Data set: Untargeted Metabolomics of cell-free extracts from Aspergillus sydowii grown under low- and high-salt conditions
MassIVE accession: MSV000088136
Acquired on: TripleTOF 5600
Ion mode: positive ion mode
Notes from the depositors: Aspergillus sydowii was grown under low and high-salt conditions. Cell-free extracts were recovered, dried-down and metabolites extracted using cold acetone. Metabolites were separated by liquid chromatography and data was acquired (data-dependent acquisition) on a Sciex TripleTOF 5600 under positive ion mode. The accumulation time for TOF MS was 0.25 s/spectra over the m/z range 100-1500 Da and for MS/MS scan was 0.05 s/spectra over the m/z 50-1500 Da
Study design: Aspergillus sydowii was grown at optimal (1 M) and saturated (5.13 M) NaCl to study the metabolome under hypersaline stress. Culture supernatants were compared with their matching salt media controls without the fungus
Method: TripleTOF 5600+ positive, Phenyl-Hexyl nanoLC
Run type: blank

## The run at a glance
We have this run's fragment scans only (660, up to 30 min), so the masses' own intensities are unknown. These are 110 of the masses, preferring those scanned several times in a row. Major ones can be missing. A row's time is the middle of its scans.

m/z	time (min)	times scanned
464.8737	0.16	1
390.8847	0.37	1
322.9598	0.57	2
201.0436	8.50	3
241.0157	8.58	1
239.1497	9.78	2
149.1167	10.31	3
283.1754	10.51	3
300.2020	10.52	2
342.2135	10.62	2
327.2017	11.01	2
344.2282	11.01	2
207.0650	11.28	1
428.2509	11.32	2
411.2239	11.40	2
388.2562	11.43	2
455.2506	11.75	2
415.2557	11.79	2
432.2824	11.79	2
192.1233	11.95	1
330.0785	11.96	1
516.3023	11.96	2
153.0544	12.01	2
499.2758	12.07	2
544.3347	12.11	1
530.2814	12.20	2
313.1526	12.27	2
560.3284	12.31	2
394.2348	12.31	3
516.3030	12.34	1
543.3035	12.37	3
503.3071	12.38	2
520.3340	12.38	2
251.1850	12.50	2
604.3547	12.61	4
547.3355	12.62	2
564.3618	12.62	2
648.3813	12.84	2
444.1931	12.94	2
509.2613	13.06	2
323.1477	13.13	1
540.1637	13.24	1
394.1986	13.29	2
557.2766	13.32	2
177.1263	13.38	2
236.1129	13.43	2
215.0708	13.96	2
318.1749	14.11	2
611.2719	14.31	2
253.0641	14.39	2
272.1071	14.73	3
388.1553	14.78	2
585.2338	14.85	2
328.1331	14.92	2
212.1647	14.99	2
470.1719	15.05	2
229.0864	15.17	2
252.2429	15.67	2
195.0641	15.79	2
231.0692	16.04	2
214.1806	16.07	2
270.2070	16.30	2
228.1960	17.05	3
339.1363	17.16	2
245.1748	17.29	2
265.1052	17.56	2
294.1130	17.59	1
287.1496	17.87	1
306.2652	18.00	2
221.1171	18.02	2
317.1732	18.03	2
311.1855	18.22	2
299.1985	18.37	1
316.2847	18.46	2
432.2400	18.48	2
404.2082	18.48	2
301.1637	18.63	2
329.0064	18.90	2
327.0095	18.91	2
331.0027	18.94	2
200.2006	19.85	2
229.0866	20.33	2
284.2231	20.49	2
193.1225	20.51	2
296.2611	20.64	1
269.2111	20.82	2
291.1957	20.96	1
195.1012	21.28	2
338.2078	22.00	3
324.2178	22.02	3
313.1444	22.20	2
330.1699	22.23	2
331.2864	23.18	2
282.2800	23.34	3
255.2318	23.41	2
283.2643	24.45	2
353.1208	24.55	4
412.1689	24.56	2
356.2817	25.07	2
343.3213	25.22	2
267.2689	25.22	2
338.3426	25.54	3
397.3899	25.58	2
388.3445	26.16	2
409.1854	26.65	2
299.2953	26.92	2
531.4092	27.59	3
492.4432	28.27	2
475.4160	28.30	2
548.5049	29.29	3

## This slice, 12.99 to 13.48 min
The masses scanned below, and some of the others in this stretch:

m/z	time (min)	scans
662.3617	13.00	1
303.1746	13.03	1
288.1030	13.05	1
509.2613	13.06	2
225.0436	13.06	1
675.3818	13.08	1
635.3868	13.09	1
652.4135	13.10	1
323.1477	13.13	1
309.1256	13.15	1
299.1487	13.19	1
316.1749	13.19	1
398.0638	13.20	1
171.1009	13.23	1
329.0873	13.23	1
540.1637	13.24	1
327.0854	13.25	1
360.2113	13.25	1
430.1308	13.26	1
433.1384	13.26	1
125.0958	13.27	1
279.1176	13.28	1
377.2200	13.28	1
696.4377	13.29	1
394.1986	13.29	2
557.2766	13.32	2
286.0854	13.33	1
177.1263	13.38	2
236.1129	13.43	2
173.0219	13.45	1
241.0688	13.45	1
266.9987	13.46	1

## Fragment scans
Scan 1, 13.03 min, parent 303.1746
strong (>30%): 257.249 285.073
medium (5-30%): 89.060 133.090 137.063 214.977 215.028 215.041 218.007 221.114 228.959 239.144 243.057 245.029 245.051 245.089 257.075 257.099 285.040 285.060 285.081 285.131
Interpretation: Low-mass fragments fit 89.060 C4H9O2+. Formula: undetermined. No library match.

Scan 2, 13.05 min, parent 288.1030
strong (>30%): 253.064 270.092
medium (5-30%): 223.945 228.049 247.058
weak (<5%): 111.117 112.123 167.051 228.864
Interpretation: Mass differences fit H2O to 270.092. Ranked ion formulas (unconfirmed): C11H18N3O4S+ 0.22. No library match.

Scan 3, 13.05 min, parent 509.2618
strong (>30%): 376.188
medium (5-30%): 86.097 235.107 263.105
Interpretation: Likely formula C24H36N4O8 ([M+H]+, ion C24H37N4O8+).

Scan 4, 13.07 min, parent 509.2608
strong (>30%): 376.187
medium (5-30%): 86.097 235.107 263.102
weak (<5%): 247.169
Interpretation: Likely formula C24H36N4O8 ([M+H]+, ion C24H37N4O8+).

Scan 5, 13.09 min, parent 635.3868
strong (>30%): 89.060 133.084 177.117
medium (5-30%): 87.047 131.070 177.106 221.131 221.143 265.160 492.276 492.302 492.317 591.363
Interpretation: Ion formula C28H59O15+; adduct and structure open. This ion alone may not settle the call.

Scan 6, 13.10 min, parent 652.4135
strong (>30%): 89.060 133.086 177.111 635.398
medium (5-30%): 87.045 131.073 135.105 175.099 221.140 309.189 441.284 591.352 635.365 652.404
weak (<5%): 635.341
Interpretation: Fragments: 309.189 C21H25O2+, 221.140 C10H21O5+, 133.086 C6H13O3+, 89.060 C4H9O2+. [M+NH4]+ of C28H58O15, probably HO-PEG14-OH, OCCOCCOCCOCCOCCOCCOCCOCCOCCOCCOCCOCCOCCOCCO.
Possible structures for C28H58O15 [M+NH4]+ (probability): 0.82 HO-PEG14-OH, OCCOCCOCCOCCOCCOCCOCCOCCOCCOCCOCCOCCOCCOCCO; 0.18 other

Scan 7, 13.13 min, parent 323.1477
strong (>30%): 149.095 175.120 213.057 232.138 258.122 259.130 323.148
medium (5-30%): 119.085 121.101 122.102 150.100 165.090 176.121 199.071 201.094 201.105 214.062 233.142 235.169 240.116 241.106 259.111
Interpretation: Mass differences fit CH2O2 + H2O to 259.130. Tentative composition C17H23O6+. The call may need more than this one scan.

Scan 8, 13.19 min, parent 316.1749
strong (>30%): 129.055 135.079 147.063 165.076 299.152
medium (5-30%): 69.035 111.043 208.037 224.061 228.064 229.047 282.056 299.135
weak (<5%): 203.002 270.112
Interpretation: Low-mass fragments fit 69.035 C4H5O+. Formula: undetermined. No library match.

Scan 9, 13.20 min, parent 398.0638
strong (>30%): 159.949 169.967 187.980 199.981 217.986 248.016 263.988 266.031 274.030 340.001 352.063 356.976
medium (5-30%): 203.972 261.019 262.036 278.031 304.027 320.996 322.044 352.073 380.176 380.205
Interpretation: Ranked ion formulas (unconfirmed): C15H16N3O8S+ 0.08. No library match.

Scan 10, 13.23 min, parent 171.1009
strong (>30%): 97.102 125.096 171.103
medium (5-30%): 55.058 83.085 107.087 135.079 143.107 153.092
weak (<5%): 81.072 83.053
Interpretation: Fragment formulas: 153.092 C9H13O2+, 143.107 C8H15O2+, 125.096 C8H13O+, 107.087 C8H11+, 97.102 C7H13+, 83.085 C6H11+. Ion formula C9H15O3+; adduct and structure open.

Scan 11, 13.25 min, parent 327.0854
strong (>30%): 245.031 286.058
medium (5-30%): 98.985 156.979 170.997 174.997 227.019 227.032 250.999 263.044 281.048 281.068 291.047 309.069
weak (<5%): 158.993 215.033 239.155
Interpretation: Ranked ion formulas (unconfirmed): C8H22N2NaO6P2+ 0.15. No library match.

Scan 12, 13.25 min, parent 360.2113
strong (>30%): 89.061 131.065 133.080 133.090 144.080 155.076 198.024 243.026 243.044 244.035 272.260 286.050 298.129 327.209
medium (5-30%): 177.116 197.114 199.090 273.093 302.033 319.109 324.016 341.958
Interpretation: Low-mass fragments fit 89.061 C4H9O2+. Formula: undetermined. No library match.

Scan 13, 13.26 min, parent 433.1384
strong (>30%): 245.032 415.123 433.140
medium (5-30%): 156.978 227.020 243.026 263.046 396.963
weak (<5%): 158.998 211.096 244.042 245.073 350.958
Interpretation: Tentative composition C22H22N2NaO6+. This ion alone may not settle the call.

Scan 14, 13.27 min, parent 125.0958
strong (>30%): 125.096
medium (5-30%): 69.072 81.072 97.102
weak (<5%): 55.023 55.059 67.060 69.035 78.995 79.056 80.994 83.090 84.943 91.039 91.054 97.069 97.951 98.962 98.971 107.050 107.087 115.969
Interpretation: Mass differences fit CO to 97.102. Tentative composition C8H13O+.

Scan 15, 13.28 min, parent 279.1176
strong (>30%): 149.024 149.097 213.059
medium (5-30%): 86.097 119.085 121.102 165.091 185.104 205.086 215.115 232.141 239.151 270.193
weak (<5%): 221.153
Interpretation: Low-mass fragments fit 121.102 C9H13+, 86.097 C5H12N+. Formula: undetermined. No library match.

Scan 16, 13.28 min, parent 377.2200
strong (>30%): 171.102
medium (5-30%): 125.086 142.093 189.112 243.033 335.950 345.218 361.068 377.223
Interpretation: Peaks explained: 189.112 C9H17O4+, 171.102 C9H15O3+. Tentative composition C18H33O8+.

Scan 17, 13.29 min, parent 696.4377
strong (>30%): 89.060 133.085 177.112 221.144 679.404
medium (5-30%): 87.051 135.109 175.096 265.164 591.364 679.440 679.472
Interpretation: Tentative composition C30H66NO16+. The call may need more than this one scan.

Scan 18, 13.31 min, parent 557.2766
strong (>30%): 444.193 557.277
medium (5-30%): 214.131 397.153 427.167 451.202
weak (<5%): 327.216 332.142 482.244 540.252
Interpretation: Tentative composition C24H41N6O7S+. Likely class: Carboxylic acids and derivatives.

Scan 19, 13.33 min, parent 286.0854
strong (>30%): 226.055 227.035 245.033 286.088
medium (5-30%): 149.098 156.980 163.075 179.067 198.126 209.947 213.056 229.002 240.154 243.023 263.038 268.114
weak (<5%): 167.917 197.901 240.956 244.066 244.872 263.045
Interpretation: Low-mass fragments fit 149.098 C10H13O+. Formula: undetermined. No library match.

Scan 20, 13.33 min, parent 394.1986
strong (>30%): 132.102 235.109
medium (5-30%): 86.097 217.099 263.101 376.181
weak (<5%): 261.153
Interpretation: Likely formula C19H27N3O6 ([M+H]+, ion C19H28N3O6+).
Possible structures for C19H27N3O6 [M+H]+ (probability): 0.06 Asp-Phe-Leu, CC(C)CC(NC(=O)C(Cc1ccccc1)NC(=O)C(N)CC(=O)O)C(=O)O; 0.06 Asp-Phe-Ile, CCC(C)C(NC(=O)C(Cc1ccccc1)NC(=O)C(N)CC(=O)O)C(=O)O; 0.88 other

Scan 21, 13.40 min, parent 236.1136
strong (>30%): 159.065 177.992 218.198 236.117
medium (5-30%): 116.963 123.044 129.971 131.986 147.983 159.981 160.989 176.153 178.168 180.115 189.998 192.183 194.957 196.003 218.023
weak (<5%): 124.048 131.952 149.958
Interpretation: Tentative composition C9H18NO6+.

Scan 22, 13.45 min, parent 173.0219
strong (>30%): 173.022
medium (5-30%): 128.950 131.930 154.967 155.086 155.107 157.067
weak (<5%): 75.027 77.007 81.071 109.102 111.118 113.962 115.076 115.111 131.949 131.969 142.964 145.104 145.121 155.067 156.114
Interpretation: Formula: undetermined. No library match.

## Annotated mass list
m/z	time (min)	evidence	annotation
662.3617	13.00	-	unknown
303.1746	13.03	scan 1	unknown
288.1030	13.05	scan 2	unknown
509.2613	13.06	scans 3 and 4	probably C24H36N4O8 [M+H]+
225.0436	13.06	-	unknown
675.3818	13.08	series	probably an ethoxylated polymer, in a series with steps of C2H4O
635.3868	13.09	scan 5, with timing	probably [M+H]+ of the molecule that gives 652.4135 (likely HO-PEG14-OH), usually a lab contaminant
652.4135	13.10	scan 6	likely HO-PEG14-OH, C28H58O15 [M+NH4]+, usually a lab contaminant
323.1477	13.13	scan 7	tentatively C17H23O6+
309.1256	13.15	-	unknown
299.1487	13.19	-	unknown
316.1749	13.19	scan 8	unknown
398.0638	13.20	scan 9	unknown
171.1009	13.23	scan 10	C9H15O3+
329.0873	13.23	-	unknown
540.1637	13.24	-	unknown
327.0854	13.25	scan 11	unknown
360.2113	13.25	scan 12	unknown
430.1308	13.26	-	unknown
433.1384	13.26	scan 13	tentatively C22H22N2NaO6+
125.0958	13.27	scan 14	tentatively C8H13O+
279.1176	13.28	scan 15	unknown
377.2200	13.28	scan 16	tentatively C18H33O8+
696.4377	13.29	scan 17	tentatively C30H66NO16+, in a PEG-type series, so probably a contaminant
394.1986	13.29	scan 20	probably C19H27N3O6 [M+H]+
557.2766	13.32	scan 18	tentatively C24H41N6O7S+
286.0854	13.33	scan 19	unknown
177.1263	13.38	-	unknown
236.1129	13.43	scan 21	tentatively C9H18NO6+
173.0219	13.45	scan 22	unknown
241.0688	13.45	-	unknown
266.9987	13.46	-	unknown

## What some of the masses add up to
- At 13.10 min, 2 masses probably come from one molecule, likely HO-PEG14-OH (C28H58O15), usually a lab contaminant: 652.4135 [M+NH4]+ and 635.3868 [M+H]+.